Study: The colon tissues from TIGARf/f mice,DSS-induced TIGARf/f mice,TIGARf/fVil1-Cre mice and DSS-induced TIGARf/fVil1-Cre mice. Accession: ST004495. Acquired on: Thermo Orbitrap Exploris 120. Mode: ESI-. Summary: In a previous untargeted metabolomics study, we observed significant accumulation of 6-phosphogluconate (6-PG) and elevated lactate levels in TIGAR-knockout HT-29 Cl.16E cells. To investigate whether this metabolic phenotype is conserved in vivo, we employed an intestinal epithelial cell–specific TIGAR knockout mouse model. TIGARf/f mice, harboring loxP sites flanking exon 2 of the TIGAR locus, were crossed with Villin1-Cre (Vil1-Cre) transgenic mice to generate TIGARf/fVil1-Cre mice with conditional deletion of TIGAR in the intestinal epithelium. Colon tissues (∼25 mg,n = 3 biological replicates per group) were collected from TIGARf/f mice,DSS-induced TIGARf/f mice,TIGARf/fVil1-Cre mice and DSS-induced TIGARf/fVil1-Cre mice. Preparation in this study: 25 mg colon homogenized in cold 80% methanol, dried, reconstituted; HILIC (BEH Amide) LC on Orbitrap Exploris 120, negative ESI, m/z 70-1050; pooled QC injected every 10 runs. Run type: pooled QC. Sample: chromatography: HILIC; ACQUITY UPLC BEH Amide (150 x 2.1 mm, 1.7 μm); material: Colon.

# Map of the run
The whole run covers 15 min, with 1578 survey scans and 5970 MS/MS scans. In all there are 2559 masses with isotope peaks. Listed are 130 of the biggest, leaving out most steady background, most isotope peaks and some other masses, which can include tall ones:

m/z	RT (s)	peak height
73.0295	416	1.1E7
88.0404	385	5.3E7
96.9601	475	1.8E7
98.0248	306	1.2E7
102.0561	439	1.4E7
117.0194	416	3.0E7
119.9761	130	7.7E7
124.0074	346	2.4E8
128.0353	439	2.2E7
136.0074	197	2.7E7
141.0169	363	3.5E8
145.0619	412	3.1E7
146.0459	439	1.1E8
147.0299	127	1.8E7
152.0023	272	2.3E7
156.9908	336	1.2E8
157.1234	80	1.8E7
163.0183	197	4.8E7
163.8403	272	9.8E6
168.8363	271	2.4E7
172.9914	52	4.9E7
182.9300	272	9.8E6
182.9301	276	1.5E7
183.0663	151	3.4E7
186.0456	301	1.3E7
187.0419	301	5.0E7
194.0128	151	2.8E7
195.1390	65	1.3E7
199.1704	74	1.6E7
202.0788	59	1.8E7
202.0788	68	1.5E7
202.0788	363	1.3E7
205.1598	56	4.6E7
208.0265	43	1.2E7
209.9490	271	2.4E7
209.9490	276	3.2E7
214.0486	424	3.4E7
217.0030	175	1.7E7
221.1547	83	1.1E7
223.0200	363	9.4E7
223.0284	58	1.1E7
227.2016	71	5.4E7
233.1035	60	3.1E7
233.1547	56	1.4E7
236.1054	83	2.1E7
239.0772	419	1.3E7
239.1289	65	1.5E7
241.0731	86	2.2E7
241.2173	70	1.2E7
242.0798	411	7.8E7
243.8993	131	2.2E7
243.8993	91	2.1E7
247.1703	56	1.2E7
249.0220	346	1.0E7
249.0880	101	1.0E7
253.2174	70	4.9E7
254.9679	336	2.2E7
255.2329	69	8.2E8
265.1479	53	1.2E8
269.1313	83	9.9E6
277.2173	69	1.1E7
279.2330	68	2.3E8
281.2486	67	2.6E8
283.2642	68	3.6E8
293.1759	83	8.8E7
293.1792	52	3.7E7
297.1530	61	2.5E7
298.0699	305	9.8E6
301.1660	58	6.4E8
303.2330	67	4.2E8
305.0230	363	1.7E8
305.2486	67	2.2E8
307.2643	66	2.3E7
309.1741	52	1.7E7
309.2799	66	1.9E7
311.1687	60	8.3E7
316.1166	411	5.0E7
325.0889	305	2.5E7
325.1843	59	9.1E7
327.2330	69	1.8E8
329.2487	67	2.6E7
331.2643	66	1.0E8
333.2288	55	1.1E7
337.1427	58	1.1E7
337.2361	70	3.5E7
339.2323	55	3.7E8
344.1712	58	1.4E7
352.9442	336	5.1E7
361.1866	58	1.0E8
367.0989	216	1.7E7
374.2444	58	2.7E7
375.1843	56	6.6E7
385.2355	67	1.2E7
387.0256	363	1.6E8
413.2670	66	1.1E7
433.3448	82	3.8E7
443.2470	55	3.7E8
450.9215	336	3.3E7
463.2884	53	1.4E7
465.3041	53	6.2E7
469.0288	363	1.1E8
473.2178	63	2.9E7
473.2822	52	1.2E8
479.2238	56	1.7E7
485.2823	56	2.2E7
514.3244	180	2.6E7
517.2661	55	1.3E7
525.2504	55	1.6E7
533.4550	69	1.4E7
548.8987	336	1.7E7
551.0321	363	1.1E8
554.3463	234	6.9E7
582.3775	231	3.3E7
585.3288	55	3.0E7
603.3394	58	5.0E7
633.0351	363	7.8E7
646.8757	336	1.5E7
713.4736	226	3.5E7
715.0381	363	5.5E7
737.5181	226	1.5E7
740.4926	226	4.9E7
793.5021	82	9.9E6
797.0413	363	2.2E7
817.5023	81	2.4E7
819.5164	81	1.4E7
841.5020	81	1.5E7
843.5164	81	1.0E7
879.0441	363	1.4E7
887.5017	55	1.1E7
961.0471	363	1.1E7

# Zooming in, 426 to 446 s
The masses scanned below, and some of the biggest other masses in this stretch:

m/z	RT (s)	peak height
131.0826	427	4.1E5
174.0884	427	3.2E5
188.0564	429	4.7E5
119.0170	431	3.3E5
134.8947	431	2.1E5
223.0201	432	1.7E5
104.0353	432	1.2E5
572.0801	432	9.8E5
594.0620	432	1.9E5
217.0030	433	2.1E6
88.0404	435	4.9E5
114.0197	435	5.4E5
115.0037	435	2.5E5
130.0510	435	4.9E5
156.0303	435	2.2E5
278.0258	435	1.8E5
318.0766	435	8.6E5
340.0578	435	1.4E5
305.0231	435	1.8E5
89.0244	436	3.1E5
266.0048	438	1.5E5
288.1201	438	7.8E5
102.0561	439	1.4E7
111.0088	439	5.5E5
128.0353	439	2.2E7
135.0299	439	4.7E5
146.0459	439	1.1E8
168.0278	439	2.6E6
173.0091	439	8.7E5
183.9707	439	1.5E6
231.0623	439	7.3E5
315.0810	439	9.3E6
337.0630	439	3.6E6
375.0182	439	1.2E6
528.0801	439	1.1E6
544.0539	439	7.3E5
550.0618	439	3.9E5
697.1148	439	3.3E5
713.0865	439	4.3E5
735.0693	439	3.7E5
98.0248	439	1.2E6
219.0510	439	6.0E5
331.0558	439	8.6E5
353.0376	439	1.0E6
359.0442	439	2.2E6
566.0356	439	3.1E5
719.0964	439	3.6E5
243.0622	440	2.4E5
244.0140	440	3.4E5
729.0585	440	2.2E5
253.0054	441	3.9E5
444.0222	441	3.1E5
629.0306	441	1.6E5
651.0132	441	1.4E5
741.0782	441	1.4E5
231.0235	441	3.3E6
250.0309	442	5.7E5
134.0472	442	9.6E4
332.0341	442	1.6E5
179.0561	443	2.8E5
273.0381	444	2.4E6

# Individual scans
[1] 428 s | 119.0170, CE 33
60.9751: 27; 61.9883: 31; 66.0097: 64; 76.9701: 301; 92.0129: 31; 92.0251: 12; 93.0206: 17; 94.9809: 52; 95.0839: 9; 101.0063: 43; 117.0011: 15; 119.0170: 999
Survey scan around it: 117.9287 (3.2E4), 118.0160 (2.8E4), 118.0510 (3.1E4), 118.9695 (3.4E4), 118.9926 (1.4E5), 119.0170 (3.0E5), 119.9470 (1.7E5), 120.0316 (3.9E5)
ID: Likely inorganic or metal-containing ion.

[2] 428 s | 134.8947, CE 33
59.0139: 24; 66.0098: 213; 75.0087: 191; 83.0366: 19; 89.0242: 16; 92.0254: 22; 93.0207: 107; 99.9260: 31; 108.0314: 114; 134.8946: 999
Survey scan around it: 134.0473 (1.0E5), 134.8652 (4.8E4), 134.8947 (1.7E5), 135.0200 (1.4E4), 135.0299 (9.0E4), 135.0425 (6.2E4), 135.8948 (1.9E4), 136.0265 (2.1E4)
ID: No confident match or formula. The spectrum may be mixed.

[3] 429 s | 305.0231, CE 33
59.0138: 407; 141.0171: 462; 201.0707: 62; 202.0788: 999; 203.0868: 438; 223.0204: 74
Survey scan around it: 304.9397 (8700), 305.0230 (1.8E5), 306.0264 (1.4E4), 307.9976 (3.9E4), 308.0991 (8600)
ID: Probably not a sample metabolite as such: salt cluster ion, C8H12O8Na3-.

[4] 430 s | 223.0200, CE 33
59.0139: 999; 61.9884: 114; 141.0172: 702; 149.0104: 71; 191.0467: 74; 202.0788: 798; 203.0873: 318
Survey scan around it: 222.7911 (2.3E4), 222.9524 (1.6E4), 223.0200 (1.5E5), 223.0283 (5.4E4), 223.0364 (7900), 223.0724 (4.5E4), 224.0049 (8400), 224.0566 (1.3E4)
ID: Probably not a sample metabolite as such: salt cluster ion, C6H9O6Na2-.

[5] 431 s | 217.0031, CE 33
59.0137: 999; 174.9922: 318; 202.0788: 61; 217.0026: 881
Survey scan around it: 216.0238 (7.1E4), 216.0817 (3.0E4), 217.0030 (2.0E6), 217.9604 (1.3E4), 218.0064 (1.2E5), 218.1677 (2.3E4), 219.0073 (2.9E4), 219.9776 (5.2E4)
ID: Neutral losses: C2H2O to 174.9922. Small ions: 59.0137 C2H3O2-.

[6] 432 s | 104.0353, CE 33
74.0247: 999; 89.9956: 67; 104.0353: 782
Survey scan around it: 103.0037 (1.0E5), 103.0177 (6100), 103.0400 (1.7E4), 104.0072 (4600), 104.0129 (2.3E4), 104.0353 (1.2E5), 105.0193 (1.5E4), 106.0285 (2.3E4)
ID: Likely formula C3H7NO3 ([M-H]-, ion C3H6NO3-). This scan alone may not settle the call.
Ranked candidates for C3H7NO3 [M-H]-: SERINE, NC(CO)C(=O)O: 0.23; other: 0.77
Annotated peaks: 104.0353: C3H6NO3- precursor; 74.0247: C2H4NO2- (loss of CH2O)

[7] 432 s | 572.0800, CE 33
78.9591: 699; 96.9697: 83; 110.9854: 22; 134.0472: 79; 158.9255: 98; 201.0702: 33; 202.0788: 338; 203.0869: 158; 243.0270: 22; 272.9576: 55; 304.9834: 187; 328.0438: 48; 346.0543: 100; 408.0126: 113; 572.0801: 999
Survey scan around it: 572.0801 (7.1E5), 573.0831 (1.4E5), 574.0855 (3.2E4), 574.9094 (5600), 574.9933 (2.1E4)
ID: Tentatively CC1OC(OP(=O)(O)OP(=O)(O)OCC2OC(n3cnc4c(N)ncnc43)C(O)C2O)C(O)C(O)C1O or a related isomer (C16H25N5O14P2, [M-H]-). Likely class: Purine nucleotides.
Ranked candidates for C16H25N5O14P2 [M-H]-: CC1OC(OP(=O)(O)OP(=O)(O)OCC2OC(n3cnc4c(N)ncnc43)C(O)C2O)C(O)C(O)C1O: 0.21; COC1OC(COP(=O)(O)OP(=O)(O)OCC2OC(n3cnc4c(N)ncnc43)C(O)C2O)C(O)C1O: 0.05; other: 0.74
Annotated peaks: 572.0801: C16H24N5O14P2- precursor; 328.0438: C9H15NO10P-; 304.9834: C6H11O10P2-; 134.0472: C5H4N5-; 96.9697: H2O4P-; 78.9591: O3P-

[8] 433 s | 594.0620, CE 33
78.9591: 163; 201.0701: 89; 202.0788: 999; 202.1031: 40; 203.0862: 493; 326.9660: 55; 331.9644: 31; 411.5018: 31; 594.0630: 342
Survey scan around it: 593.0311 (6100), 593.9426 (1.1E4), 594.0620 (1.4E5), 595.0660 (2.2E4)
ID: Appears at about the same time as scan 7, and the two masses fit one molecule, C16H25N5O14P2, as [M-H]- there and [M+Na-2H]- here. Tentatively CC1OC(OP(=O)(O)OP(=O)(O)OCC2OC(n3cnc4c(N)ncnc43)C(O)C2O)C(O)C(O)C1O or a related isomer (C16H25N5O14P2, [M+Na-2H]-). Likely class: Purine nucleotides. This ion alone may not settle the call.
Annotated peaks: 594.0630: C16H23N5NaO14P2- precursor; 78.9591: O3P-

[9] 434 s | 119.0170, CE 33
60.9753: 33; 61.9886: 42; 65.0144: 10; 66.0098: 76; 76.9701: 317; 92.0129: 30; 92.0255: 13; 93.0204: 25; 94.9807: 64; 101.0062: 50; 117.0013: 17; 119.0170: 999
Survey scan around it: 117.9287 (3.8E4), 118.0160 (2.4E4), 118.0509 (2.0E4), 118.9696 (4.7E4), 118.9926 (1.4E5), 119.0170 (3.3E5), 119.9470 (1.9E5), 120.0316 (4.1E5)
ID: Likely inorganic or metal-containing ion. This scan alone may not settle the call.

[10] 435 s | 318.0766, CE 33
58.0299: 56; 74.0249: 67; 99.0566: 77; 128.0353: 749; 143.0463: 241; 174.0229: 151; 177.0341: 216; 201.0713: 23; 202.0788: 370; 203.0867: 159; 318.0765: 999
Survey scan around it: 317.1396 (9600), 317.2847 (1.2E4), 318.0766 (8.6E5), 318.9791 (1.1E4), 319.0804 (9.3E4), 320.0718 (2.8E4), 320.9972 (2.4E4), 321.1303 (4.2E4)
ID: Tentatively NC(CSCN1C(=O)CCC1C(=O)O)C(=O)NCC(=O)O or a related isomer (C11H17N3O6S, [M-H]-). Likely class: Carboxylic acids and derivatives. This scan alone may not settle the call.
Annotated peaks: 318.0765: C11H16N3O6S- precursor; 177.0341: C5H9N2O3S-; 174.0229: C6H8NO3S-; 143.0463: C5H7N2O3-; 128.0353: C5H6NO3-; 99.0566: C4H7N2O-; 74.0249: C2H4NO2-; 58.0299: C2H4NO-

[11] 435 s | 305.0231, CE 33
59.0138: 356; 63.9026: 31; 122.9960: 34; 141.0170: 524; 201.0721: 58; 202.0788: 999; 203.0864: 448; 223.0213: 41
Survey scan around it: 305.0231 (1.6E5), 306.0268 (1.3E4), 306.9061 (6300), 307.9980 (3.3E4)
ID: Probably not a sample metabolite as such: salt cluster ion, C8H12O8Na3-.

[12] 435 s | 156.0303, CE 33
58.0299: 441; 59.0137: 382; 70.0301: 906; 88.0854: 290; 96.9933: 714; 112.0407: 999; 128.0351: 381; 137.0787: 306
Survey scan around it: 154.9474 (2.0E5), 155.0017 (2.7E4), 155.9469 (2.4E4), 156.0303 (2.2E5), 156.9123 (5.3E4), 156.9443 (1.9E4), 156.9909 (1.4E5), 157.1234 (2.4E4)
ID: Likely formula C6H7NO4 ([M-H]-, ion C6H6NO4-).
Ranked candidates for C6H7NO4 [M-H]-: N-(2,5-dioxooxolan-3-yl)acetamide, CC(=O)NC1CC(=O)OC1=O: 0.34; CC(=O)NC(=O)C=CC(=O)O (in silico): 0.04; CC(=O)N1C(=O)CC1C(=O)O (in silico): 0.03; other: 0.59
Annotated peaks: 128.0351: C5H6NO3- (loss of CO); 112.0407: C5H6NO2- (loss of CO2); 96.9933: C4HO3- (loss of C2H5NO); 70.0301: C3H4NO- (loss of C3H2O3); 59.0137: C2H3O2- (loss of C4H3NO2); 58.0299: C2H4NO- (loss of C4H2O3)

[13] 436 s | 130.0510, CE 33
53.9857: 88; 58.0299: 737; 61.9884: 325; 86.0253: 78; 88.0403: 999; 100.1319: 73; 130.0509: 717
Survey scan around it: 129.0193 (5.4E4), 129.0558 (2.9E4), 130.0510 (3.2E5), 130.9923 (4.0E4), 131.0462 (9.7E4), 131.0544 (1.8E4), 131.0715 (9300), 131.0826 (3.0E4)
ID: Composition C5H8NO3-; not identified further. Likely class: Carboxylic acids and derivatives.
Annotated peaks: 130.0509: C5H8NO3- precursor; 88.0403: C3H6NO2- (loss of C2H2O); 86.0253: C3H4NO2- (loss of C2H4O); 58.0299: C2H4NO- (loss of C3H4O2)

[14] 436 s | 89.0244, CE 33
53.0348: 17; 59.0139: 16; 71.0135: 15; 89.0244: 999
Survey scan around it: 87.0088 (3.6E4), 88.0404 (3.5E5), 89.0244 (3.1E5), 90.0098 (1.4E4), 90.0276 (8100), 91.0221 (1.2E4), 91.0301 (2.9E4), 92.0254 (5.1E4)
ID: Likely formula C3H6O3 ([M-H]-, ion C3H5O3-).
Ranked candidates for C3H6O3 [M-H]-: 2-(hydroxymethyl)oxiran-2-ol, OCC1(O)CO1: 0.28; Glyceraldehyde, O=CC(O)CO: 0.13; 3-(hydroxymethyl)oxiran-2-ol, OCC1OC1O: 0.11; Dihydroxyacetone, O=C(CO)CO: 0.07; other: 0.41
Annotated peaks: 89.0244: C3H5O3- precursor; 71.0135: C3H3O2- (loss of H2O); 59.0139: C2H3O2- (loss of CH2O)

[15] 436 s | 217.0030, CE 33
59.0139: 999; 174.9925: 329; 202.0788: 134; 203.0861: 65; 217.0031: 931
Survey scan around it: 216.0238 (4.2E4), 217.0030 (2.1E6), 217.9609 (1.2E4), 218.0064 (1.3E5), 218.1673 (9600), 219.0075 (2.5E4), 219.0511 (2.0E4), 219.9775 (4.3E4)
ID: Neutral losses: C2H2O to 174.9925. Small ions: 59.0139 C2H3O2-. Candidate ion formulas, none certain: C4H11O6P2- 0.18.

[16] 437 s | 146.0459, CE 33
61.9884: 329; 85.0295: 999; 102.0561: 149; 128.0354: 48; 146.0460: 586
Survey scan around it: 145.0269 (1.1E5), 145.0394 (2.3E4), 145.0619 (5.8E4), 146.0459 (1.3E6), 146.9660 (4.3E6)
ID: Composition C5H8NO4-; not identified further. Likely class: Carboxylic acids and derivatives. This scan alone may not settle the call.
Annotated peaks: 146.0460: C5H8NO4- precursor; 128.0354: C5H6NO3- (loss of H2O); 102.0561: C4H8NO2- (loss of CO2); 85.0295: C4H5O2- (loss of CH3NO2)

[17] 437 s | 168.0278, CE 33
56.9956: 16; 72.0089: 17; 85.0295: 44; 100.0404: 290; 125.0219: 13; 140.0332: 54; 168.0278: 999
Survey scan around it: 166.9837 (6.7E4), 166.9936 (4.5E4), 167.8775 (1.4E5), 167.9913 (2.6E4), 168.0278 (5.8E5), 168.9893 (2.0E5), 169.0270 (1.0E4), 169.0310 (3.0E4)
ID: Appears at about the same time as scan 16, and the two masses fit one molecule, C5H9NO4, as [M-H]- there and [M+Na-2H]- here. Likely glutamic acid, NC(CCC(=O)O)C(=O)O (C5H9NO4, [M+Na-2H]-). This ion alone may not settle the call.
Annotated peaks: 168.0278: C5H7NNaO4- precursor; 140.0332: C4H7NNaO3- (loss of CO); 125.0219: C4H6NaO3- (loss of HNCO); 100.0404: C4H6NO2- (loss of CHNaO2); 85.0295: C4H5O2- (loss of CH2NNaO2); 72.0089: C2H2NO2- (loss of C3H5NaO2); 56.9956: H2NaO2-

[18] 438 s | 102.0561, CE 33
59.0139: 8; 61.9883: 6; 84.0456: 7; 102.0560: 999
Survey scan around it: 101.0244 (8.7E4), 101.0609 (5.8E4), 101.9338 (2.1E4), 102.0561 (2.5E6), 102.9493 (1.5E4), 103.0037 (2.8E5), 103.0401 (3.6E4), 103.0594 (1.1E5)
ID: Appears at about the same time as scan 16, whose fragments include this mass, so it may be a piece formed before the scan. Going by this scan only: Composition C4H8NO2-; not identified further.
Annotated peaks: 102.0560: C4H8NO2- precursor; 84.0456: C4H6NO- (loss of H2O); 59.0139: C2H3O2- (loss of C2H5N)

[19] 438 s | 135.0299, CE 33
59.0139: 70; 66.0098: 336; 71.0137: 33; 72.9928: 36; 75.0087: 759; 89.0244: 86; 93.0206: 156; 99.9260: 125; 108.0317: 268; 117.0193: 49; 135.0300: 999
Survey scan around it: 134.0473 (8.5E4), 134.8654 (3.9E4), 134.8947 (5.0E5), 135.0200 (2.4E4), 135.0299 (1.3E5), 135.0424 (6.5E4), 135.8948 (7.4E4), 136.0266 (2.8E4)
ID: Composition C4H7O5-; not identified further. The spectrum may be mixed.

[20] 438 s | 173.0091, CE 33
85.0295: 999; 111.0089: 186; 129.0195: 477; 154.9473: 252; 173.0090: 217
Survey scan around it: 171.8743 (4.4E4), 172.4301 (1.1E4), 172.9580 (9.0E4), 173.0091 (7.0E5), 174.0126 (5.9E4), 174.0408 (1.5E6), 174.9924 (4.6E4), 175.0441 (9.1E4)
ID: Likely Aconitic acid, O=C(O)C=C(CC(=O)O)C(=O)O (C6H6O6, [M-H]-). Likely class: Carboxylic acids and derivatives.
Ranked candidates for C6H6O6 [M-H]-: Aconitic acid, O=C(O)C=C(CC(=O)O)C(=O)O: 0.87; other: 0.13
Annotated peaks: 173.0090: C6H5O6- precursor; 129.0195: C5H5O4- (loss of CO2); 111.0089: C5H3O3- (loss of CH2O3); 85.0295: C4H5O2- (loss of C2O4)

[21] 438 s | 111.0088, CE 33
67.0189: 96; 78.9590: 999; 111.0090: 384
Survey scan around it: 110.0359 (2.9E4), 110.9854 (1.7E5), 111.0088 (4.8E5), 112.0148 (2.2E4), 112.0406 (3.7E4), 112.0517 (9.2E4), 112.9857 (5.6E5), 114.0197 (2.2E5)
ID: Appears at about the same time as scan 20, whose fragments include this mass, so it may be a piece formed before the scan. Going by this scan only: Likely formula C5H4O3 ([M-H]-, ion C5H3O3-). Some main peaks are unassigned, so the spectrum may be mixed.

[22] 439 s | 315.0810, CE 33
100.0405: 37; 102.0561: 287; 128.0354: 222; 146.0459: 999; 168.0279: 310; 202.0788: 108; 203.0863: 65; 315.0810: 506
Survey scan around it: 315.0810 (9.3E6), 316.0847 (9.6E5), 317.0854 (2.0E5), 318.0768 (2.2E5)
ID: Elutes with scan 17, and together they fit one molecule, C5H9NO4, as [M+Na-2H]- there and [2M+Na-2H]- here. Going by this scan only: Small ions: 146.0459 C5H8NO4-, 128.0354 C5H6NO3-, 102.0561 C4H8NO2-.

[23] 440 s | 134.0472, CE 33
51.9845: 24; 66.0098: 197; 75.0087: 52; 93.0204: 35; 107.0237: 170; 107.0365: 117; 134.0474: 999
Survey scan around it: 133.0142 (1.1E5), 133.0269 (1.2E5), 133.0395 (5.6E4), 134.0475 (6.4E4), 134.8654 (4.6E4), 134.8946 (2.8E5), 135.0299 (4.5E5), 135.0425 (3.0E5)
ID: Composition C5H4N5-; not identified further. This scan alone may not settle the call.
Annotated peaks: 134.0474: C5H4N5- precursor; 107.0365: C4H3N4- (loss of HCN)

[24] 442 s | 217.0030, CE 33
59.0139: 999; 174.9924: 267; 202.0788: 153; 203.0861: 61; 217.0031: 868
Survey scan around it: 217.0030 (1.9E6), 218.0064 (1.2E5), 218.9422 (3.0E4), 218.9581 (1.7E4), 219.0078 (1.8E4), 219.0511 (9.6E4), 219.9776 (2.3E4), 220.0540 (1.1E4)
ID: Neutral losses: C2H2O to 174.9924. Small ions: 59.0139 C2H3O2-.

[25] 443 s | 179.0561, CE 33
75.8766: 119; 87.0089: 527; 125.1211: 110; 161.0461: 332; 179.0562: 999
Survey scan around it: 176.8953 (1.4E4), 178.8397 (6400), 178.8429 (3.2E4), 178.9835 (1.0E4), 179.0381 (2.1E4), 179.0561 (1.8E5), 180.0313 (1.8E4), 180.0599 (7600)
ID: Likely formula C6H12O6 ([M-H]-, ion C6H11O6-).
Ranked candidates for C6H12O6 [M-H]-: myo-Inositol, OC1C(O)C(O)C(O)C(O)C1O: 0.30; other: 0.70
Annotated peaks: 179.0562: C6H11O6- precursor; 161.0461: C6H9O5- (loss of H2O); 87.0089: C3H3O3- (loss of C3H8O3)

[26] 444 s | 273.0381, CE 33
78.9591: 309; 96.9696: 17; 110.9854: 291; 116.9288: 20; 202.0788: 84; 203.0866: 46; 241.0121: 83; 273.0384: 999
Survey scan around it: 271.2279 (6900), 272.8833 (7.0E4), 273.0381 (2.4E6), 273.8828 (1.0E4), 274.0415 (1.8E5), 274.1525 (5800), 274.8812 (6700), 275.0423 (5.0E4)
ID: Likely formula C7H15O9P ([M-H]-, ion C7H14O9P-).
Ranked candidates for C7H15O9P [M-H]-: COP(=O)(O)OC1C(O)C(O)C(O)C(O)C1O: 0.44; COP(=O)(O)OC1OC(CO)C(O)C(O)C1O: 0.24; COP(=O)(O)OCC1OC(O)C(O)C(O)C1O: 0.05; COC1OC(COP(=O)(O)O)C(O)C(O)C1O: 0.05; other: 0.22
Annotated peaks: 273.0384: C7H14O9P- precursor; 241.0121: C6H10O8P- (loss of CH4O); 110.9854: CH4O4P-; 96.9696: H2O4P-; 78.9591: O3P-

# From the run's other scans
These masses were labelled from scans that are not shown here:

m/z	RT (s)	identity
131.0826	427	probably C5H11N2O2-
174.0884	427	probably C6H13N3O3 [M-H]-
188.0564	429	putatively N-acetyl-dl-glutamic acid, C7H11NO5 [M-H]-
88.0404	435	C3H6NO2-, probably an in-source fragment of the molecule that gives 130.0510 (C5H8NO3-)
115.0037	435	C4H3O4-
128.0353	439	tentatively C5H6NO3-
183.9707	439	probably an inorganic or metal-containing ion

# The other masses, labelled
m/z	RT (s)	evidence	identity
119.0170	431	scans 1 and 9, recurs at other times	probably an inorganic or metal-containing ion (perhaps background, or a peak's tail)
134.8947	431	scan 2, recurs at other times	unassigned (perhaps background, or a peak's tail)
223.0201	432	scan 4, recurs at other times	probably a salt cluster ion (perhaps background, or a peak's tail)
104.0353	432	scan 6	probably C3H7NO3 [M-H]-
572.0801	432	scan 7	tentatively CC1OC(OP(=O)(O)OP(=O)(O)OCC2OC(n3cnc4c(N)ncnc43)C(O)C2O)C(O)C(O)C1O or an isomer, C16H25N5O14P2 [M-H]-
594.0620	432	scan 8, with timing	probably [M+Na-2H]- of the molecule that gives 572.0801 (C16H25N5O14P2)
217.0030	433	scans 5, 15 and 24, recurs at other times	unassigned (perhaps background, or a peak's tail)
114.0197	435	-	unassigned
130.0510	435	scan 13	C5H8NO3-
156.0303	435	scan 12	probably C6H7NO4 [M-H]-
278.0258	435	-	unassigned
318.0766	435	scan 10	tentatively NC(CSCN1C(=O)CCC1C(=O)O)C(=O)NCC(=O)O or an isomer, C11H17N3O6S [M-H]-
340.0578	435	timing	probably [M+Na-2H]- of the molecule that gives 318.0766 (tentatively NC(CSCN1C(=O)CCC1C(=O)O)C(=O)NCC(=O)O or an isomer)
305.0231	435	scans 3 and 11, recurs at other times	probably a salt cluster ion (perhaps background, or a peak's tail)
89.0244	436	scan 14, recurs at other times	probably C3H6O3 [M-H]- (perhaps background, or a peak's tail)
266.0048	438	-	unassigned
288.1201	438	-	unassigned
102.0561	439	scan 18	C4H8NO2-
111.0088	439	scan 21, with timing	C5H3O3-, probably an in-source fragment of the molecule that gives 173.0091 (likely Aconitic acid)
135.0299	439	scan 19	probably C4H7O5- (the spectrum may be mixed)
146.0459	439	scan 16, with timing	probably [M-H]- of the molecule that gives 168.0278 (likely glutamic acid)
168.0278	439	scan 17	likely glutamic acid, C5H9NO4 [M+Na-2H]-
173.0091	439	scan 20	likely Aconitic acid, C6H6O6 [M-H]-
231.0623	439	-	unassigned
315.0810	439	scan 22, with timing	probably [2M+Na-2H]- of the molecule that gives 168.0278 (likely glutamic acid)
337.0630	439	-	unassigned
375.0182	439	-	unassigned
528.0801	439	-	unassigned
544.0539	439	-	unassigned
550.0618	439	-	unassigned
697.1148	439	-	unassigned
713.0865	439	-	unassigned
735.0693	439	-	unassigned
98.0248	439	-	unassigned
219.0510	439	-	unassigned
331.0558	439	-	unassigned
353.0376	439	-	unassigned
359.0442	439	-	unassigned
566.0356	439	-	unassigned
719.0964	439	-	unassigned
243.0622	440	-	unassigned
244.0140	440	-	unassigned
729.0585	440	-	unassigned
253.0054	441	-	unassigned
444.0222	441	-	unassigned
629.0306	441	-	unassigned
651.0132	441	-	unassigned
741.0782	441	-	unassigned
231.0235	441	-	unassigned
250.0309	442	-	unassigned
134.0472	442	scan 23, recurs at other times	probably C5H4N5- (perhaps background, or a peak's tail)
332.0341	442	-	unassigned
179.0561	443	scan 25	probably C6H12O6 [M-H]-
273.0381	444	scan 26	probably C7H15O9P [M-H]-

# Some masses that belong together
- At 432 s, 2 masses probably come from one molecule, tentatively CC1OC(OP(=O)(O)OP(=O)(O)OCC2OC(n3cnc4c(N)ncnc43)C(O)C2O)C(O)C(O)C1O or an isomer (C16H25N5O14P2): 572.0801 [M-H]- and 594.0620 [M+Na-2H]-.
- At 435 s, 2 masses probably come from one molecule, tentatively NC(CSCN1C(=O)CCC1C(=O)O)C(=O)NCC(=O)O or an isomer (C11H17N3O6S): 318.0766 [M-H]- and 340.0578 [M+Na-2H]-.
- At 439 s, 3 masses probably come from one molecule, likely glutamic acid (C5H9NO4): 168.0278 [M+Na-2H]-, 146.0459 [M-H]- and 315.0810 [2M+Na-2H]-.
- At 439 s, 2 masses probably come from one molecule, likely Aconitic acid (C6H6O6): 173.0091 [M-H]- and 111.0088 fragment.